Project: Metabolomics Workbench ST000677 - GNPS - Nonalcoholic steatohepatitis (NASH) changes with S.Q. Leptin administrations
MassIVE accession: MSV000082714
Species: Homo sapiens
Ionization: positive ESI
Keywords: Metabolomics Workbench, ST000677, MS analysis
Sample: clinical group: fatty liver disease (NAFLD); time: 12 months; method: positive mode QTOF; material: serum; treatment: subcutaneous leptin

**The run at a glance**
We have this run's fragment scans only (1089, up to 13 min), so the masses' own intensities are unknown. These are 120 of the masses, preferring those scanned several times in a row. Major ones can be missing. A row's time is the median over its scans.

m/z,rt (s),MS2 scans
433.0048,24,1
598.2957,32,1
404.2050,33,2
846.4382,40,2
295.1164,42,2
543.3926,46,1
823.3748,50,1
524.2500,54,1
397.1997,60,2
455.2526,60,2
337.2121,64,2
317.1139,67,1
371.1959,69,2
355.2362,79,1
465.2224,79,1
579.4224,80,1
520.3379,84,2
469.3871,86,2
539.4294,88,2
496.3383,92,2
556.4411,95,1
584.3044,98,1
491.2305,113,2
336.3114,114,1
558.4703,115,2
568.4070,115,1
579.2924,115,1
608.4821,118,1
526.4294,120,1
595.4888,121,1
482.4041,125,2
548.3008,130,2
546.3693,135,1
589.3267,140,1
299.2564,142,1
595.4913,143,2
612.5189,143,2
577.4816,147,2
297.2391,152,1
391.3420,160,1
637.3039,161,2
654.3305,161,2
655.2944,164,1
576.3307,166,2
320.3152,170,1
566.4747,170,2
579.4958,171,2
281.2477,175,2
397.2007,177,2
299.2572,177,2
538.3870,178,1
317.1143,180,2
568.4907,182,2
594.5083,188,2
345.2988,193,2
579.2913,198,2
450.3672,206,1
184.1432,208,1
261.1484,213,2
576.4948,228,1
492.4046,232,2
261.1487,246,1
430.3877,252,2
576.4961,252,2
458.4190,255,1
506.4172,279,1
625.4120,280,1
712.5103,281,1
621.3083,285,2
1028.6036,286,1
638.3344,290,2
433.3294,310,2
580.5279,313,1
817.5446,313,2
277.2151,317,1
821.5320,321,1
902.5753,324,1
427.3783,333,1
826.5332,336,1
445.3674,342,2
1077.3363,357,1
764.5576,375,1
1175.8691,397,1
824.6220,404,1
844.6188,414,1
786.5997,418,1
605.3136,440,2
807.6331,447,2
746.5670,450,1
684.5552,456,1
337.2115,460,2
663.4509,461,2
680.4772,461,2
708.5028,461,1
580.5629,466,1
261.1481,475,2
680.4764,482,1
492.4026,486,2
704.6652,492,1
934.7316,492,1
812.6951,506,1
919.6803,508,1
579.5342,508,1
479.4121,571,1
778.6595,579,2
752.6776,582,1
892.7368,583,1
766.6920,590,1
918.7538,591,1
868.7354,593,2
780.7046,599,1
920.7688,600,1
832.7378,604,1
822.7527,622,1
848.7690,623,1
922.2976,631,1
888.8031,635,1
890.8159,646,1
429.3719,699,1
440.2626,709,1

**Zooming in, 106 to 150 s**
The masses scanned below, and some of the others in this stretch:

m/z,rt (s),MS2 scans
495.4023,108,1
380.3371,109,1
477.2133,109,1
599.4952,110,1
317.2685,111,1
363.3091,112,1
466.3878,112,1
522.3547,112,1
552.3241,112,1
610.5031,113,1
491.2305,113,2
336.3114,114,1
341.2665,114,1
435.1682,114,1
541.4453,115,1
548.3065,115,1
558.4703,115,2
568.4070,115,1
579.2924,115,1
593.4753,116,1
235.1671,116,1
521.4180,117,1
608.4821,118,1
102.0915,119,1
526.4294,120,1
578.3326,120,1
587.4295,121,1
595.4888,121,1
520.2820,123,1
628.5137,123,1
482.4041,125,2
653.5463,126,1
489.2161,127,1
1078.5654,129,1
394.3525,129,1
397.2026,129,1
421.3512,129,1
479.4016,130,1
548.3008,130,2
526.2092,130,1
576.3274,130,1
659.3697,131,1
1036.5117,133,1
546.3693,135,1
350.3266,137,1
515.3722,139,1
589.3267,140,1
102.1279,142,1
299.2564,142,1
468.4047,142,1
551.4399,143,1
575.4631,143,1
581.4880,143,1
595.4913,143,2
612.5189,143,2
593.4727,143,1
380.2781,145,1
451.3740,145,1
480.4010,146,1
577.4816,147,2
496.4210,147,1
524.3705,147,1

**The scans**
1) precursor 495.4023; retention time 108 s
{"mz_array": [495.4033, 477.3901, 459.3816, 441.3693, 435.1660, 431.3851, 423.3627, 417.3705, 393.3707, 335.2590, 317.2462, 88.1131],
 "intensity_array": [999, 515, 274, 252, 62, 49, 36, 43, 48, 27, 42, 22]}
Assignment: Ion C30H55O5+, likely [M+H]+ of C30H54O5; structure open. A better scan would help confirm this. Estimated probability 0.76.
Peaks:
335.2590 C21H35O3+ (loss of C9H20O2)
393.3707 C26H49O2+ (loss of C4H6O3)
417.3705 C28H49O2+ (loss of C2H6O3)
423.3627 C30H47O+
431.3851 C29H51O2+ (loss of CH2O2 + H2O)
441.3693 C30H49O2+ (loss of 3 H2O)
459.3816 C30H51O3+ (loss of 2 H2O)
477.3901 C30H53O4+ (loss of H2O)
495.4033 C30H55O5+ precursor

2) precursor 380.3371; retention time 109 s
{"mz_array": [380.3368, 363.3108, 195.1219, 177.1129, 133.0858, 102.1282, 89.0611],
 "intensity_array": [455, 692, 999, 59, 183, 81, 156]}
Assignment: [M+NH4]+ of C20H42O5; probably 3,6,9,12-Tetraoxatetracosan-1-ol, CCCCCCCCCCCCOCCOCCOCCOCCO or a near isomer. Estimated probability 0.79. Likely class: Organooxygen compounds.
Peaks:
195.1219 C8H19O5+ (loss of C12H27N)
363.3108 C20H43O5+ (loss of NH3)
380.3368 C20H46NO5+ precursor

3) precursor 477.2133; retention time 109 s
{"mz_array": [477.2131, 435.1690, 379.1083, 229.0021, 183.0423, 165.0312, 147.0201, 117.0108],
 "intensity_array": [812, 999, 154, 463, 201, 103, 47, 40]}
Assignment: Ion formula probably C22H39O7P2+. Estimated probability 0.74.
Peaks:
147.0201 C5H8O3P+
165.0312 C5H10O4P+
229.0021 C5H11O6P2+
379.1083 C15H25O7P2+ (loss of C7H14)
435.1690 C19H33O7P2+ (loss of C3H6)
477.2131 C22H39O7P2+ precursor

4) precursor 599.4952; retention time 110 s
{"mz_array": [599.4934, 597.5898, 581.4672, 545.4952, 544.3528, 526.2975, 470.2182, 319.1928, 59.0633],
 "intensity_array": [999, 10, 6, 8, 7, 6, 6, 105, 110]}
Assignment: Ion formula probably C34H67N2O6+. This ion alone may not settle the call.

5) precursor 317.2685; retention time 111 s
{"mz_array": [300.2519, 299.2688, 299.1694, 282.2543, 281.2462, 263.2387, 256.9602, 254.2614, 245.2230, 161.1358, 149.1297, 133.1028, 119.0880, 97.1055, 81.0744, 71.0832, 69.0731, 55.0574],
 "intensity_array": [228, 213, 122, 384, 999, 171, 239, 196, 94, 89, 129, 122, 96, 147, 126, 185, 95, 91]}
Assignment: Ion C18H37O4+, likely [M+H]+ of C18H36O4; structure open.

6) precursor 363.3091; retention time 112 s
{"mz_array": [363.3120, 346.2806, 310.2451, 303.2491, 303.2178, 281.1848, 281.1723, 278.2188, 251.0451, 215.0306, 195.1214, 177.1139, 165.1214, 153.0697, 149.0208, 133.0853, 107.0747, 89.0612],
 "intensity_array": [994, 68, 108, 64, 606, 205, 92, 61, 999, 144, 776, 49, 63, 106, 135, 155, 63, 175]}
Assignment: Elutes with scan 2, and the two masses fit one molecule, C20H42O5, as [M+NH4]+ there and [M+H]+ here. So this ion is probably C20H43O5+.

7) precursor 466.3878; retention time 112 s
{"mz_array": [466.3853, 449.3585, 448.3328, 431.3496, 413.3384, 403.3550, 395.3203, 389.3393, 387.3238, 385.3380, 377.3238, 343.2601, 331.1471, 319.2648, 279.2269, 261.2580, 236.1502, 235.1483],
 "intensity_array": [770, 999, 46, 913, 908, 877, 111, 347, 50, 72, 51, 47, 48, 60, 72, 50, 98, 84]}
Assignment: Tentatively the lipid FA 28:4;O2 (C28H48O4, [M+NH4]+). Estimated probability 0.58.
Peaks:
235.1483 C18H19+
261.2580 C19H33+
319.2648 C21H35O2+ (loss of C7H17NO2)
387.3238 C26H43O2+
389.3393 C26H45O2+ (loss of C2H7NO2)
403.3550 C27H47O2+ (loss of CH5NO2)
413.3384 C28H45O2+ (loss of 2 H2O + NH3)
431.3496 C28H47O3+ (loss of H2O + NH3)
449.3585 C28H49O4+ (loss of NH3)
466.3853 C28H52NO4+ precursor

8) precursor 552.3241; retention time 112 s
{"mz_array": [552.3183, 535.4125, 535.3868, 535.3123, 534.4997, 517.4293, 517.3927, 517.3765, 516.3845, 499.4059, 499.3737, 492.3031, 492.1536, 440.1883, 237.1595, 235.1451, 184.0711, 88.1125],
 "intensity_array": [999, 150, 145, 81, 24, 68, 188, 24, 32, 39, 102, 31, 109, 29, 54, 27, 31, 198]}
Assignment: Neutral losses: C2H4O2 to 492.3031. Small ions: 88.1125 C5H14N+.

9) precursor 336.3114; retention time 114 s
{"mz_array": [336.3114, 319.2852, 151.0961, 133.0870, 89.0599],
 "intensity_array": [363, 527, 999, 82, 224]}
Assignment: Tentatively Triethylene Glycol Monododecyl Ether, CCCCCCCCCCCCOCCOCCOCCO or a related isomer (C18H38O4, [M+NH4]+). Estimated probability 0.70. Likely class: Organooxygen compounds.
Peaks:
151.0961 C6H15O4+ (loss of C12H27N)
319.2852 C18H39O4+ (loss of NH3)
336.3114 C18H42NO4+ precursor

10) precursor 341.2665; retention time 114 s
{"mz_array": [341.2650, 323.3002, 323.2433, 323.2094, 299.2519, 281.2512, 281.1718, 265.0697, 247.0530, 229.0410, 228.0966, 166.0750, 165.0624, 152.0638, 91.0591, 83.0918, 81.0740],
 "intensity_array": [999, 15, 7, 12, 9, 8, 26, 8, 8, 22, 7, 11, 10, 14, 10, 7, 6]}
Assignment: Elutes with scan 9, and together they fit one molecule, C18H38O4, as [M+NH4]+ there and [M+Na]+ here. The ion is then C18H38NaO4+.

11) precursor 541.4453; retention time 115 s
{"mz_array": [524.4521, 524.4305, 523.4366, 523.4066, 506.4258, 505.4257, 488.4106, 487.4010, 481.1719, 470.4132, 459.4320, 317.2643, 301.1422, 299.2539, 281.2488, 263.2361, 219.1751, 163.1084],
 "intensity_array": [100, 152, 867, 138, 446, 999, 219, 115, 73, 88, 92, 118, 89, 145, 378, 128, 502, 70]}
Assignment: Ion C32H61O6+, likely [M+H]+ of C32H60O6; structure open. A better scan would help confirm this. Estimated probability 0.87.
Peaks:
219.1751 C15H23O+
263.2361 C18H31O+
281.2488 C18H33O2+
487.4010 C28H55O6+ (loss of C4H6)
505.4257 C32H57O4+ (loss of 2 H2O)
523.4366 C32H59O5+ (loss of H2O)

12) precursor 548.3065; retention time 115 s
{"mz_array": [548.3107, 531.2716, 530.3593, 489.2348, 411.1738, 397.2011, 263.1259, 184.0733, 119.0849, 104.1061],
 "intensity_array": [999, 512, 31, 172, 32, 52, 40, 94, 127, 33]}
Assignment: Neutral losses: C3H9N to 489.2348. Small ions: 119.0849 C9H11+, 104.1061 C5H14NO+.

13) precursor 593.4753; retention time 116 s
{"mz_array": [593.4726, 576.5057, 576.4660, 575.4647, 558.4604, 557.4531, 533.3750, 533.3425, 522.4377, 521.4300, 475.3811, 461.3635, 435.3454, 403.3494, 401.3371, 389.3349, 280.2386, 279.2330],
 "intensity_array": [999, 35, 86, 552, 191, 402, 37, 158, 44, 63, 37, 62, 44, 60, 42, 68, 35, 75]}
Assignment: Composition C36H65O6+; not identified further. A better scan would help confirm this. Estimated probability 0.92.
Peaks:
279.2330 C18H31O2+
435.3454 C27H47O4+ (loss of C9H18O2)
461.3635 C29H49O4+ (loss of C7H16O2)
557.4531 C36H61O4+ (loss of 2 H2O)
558.4604 C36H62O4+•
575.4647 C36H63O5+ (loss of H2O)
593.4726 C36H65O6+ precursor

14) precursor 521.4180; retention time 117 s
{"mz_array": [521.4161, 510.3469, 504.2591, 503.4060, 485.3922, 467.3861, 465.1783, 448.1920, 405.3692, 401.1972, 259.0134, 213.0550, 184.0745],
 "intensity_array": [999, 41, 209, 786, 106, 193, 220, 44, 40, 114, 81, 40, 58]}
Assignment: Ion formula probably C32H57O5+. Estimated probability 0.53.
Ranked candidates for C32H56O5 [M+H]+:
CCCCCCCCOC(=O)CCC(C)C1CCC2C3C(O)CC4CC(O)CCC4(C)C3CC(O)C12C (0.25)
none of these (0.75)
Peaks:
405.3692 C27H49O2+ (loss of C5H8O3)
467.3861 C32H51O2+ (loss of 3 H2O)
503.4060 C32H55O4+ (loss of H2O)
521.4161 C32H57O5+ precursor

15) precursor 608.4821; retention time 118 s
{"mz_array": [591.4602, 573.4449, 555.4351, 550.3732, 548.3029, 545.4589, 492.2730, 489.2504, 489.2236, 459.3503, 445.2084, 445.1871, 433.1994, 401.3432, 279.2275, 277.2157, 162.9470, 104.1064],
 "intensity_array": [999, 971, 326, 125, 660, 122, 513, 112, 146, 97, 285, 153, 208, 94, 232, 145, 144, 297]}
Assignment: Neutral losses: H2O + NH3 to 573.4449. Small ions: 104.1064 C5H14NO+.

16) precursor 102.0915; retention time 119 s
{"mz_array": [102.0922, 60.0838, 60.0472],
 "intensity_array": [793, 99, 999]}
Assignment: Ion formula probably C5H12NO+.

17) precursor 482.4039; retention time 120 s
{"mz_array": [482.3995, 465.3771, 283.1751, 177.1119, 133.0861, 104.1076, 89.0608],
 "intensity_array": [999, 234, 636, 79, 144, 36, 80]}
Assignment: Neutral losses: NH3 to 465.3771. Small ions: 104.1076 C5H14NO+.

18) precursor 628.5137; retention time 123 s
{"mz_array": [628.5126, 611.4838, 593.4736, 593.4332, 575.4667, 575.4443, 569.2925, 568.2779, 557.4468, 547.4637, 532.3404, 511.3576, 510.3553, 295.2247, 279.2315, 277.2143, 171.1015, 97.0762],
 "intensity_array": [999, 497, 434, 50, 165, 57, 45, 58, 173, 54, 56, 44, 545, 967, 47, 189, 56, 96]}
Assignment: Candidate ion formulas, none certain: C36H70NO7+, score 0.84. Top candidate: [M+NH4]+ of C36H66O7. Under C36H70NO7+: assigned product ions: 611.4838 C36H67O7+, 593.4736 C36H65O6+, 575.4667 C36H63O5+, 295.2247 C18H31O3+, 279.2315 C18H31O2+, 277.2143 C18H29O2+, 171.1015 C9H15O3+.

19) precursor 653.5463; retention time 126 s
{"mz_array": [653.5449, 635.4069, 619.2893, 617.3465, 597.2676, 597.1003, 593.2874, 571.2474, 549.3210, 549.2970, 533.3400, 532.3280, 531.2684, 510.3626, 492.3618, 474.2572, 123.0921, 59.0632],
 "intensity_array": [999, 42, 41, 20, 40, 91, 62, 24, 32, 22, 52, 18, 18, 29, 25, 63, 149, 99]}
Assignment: Ion formula probably C38H73N2O6+. This ion alone may not settle the call.

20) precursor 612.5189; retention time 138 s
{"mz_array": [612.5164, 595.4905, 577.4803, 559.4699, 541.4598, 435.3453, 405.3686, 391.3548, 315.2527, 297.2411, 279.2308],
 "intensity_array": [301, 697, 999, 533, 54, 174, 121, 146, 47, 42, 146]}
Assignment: Ion C36H70NO6+, likely [M+NH4]+ of C36H66O6; structure open. Estimated probability 0.86.
Peaks:
279.2308 C18H31O2+
297.2411 C18H33O3+
315.2527 C18H35O4+
391.3548 C26H47O2+
541.4598 C36H61O3+
559.4699 C36H63O4+ (loss of 2 H2O + NH3)
577.4803 C36H65O5+ (loss of H2O + NH3)
595.4905 C36H67O6+ (loss of NH3)
612.5164 C36H70NO6+ precursor

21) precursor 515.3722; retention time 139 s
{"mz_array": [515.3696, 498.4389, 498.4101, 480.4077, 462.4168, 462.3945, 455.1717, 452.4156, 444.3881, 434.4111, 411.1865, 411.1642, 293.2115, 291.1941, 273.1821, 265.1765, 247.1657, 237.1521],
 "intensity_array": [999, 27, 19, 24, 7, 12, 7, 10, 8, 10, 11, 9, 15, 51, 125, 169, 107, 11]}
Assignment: Ion formula probably C30H52NaO5+. A better scan would help confirm this. Estimated probability 0.71.
Peaks:
247.1657 C14H24NaO2+
265.1765 C14H26NaO3+
273.1821 C16H26NaO2+
293.2115 C18H29O3+
515.3696 C30H52NaO5+ precursor

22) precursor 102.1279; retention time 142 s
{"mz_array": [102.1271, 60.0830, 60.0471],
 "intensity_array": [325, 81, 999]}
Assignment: Ion formula probably C6H16N+. Some main peaks are unassigned, so the spectrum may be mixed.

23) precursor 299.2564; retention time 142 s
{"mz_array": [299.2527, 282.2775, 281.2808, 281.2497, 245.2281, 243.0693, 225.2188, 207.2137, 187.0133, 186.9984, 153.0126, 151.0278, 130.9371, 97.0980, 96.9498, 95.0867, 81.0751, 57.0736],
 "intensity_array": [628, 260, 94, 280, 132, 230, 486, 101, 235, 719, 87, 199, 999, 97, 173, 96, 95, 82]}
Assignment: Not annotated.

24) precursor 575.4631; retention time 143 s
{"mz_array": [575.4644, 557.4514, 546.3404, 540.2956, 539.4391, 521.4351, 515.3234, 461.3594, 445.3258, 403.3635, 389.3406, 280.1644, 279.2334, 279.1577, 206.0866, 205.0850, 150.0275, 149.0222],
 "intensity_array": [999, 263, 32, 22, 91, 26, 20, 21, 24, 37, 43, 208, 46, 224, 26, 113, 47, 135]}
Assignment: Neutral losses: H2O to 557.4514. Candidate ion formulas, none certain: C34H64NaO5+, score 0.20.

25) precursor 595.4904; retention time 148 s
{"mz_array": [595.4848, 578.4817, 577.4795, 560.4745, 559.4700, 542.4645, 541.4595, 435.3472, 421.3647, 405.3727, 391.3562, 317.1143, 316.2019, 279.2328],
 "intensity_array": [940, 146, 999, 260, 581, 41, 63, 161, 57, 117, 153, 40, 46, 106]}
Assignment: Comes out with scan 20, and the two masses fit one molecule, C36H66O6, as [M+NH4]+ there and [M+H]+ here. Without that clue: Neutral losses: H2O to 577.4795, 2 H2O to 559.4700.

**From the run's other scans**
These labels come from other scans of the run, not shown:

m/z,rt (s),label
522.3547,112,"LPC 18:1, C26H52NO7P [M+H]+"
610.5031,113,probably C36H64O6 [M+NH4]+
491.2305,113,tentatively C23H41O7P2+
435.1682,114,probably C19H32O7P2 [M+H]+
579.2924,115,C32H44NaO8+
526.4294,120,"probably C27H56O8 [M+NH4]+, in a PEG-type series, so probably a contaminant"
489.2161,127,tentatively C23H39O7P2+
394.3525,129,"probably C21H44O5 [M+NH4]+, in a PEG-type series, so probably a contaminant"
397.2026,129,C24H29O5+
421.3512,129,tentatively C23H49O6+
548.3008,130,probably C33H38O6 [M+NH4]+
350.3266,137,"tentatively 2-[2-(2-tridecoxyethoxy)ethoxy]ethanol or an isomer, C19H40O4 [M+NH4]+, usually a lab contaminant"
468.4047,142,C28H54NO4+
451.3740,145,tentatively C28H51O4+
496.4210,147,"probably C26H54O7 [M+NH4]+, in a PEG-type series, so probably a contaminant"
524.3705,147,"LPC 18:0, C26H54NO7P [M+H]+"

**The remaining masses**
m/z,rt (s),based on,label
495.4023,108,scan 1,probably C30H54O5 [M+H]+
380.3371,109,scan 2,"likely 3,6,9,12-Tetraoxatetracosan-1-ol or an isomer, C20H42O5 [M+NH4]+, usually a lab contaminant"
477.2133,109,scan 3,tentatively C22H39O7P2+
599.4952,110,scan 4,tentatively C34H67N2O6+
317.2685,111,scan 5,probably C18H36O4 [M+H]+
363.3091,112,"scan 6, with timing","probably [M+H]+ of the molecule that gives 380.3371 (likely 3,6,9,12-Tetraoxatetracosan-1-ol or an isomer), usually a lab contaminant"
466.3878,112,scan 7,"tentatively FA 28:4;O2, C28H48O4 [M+NH4]+"
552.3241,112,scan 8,unassigned
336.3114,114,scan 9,"tentatively Triethylene Glycol Monododecyl Ether or an isomer, C18H38O4 [M+NH4]+, usually a lab contaminant"
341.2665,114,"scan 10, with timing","probably [M+Na]+ of the molecule that gives 336.3114 (tentatively Triethylene Glycol Monododecyl Ether or an isomer), usually a lab contaminant"
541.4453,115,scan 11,probably C32H60O6 [M+H]+
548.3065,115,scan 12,unassigned
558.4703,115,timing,probably [M+NH4]+ of the molecule that gives 541.4453 (C32H60O6)
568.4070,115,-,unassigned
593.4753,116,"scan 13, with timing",probably [M+H]+ of the molecule that gives 610.5031 (C36H64O6)
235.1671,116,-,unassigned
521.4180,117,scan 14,tentatively C32H57O5+
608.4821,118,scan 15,unassigned
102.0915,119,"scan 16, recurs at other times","tentatively C5H12NO+ (perhaps background, or a peak's tail)"
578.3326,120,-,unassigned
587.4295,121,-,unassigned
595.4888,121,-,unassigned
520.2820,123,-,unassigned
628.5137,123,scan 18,unassigned
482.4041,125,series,"probably a PEG-type polymer or detergent, one of a series 44.026 Da apart in neutral mass"
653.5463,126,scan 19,tentatively C38H73N2O6+
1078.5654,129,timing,probably [2M+NH4]+ of the molecule that gives 548.3008 (C33H38O6)
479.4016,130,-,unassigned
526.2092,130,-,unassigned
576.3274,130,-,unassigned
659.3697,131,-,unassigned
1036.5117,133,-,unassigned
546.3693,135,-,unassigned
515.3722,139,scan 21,tentatively C30H52NaO5+
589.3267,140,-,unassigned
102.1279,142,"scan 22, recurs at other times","tentatively C6H16N+ (the spectrum may be mixed) (perhaps background, or a peak's tail)"
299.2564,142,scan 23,unassigned
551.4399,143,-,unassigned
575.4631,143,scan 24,unassigned
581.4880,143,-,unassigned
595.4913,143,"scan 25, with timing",probably [M+H]+ of the molecule that gives 612.5189 (C36H66O6)
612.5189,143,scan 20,probably C36H66O6 [M+NH4]+
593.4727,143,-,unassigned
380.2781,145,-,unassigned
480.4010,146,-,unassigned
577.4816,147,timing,probably [M+H-H2O]+ of the molecule that gives 612.5189 (C36H66O6)

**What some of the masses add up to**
- At 109 s, 2 masses probably come from one molecule, likely 3,6,9,12-Tetraoxatetracosan-1-ol or an isomer (C20H42O5), usually a lab contaminant: 380.3371 [M+NH4]+ and 363.3091 [M+H]+.
- At 113 s, 2 masses probably come from one molecule, C36H64O6: 610.5031 [M+NH4]+ and 593.4753 [M+H]+.
- At 114 s, 2 masses probably come from one molecule, tentatively Triethylene Glycol Monododecyl Ether or an isomer (C18H38O4), usually a lab contaminant: 336.3114 [M+NH4]+ and 341.2665 [M+Na]+.
- At 115 s, 2 masses probably come from one molecule, C32H60O6: 541.4453 [M+H]+ and 558.4703 [M+NH4]+.
- At 130 s, 2 masses probably come from one molecule, C33H38O6: 548.3008 [M+NH4]+ and 1078.5654 [2M+NH4]+.
- At 143 s, 3 masses probably come from one molecule, C36H66O6: 612.5189 [M+NH4]+, 595.4913 [M+H]+ and 577.4816 [M+H-H2O]+.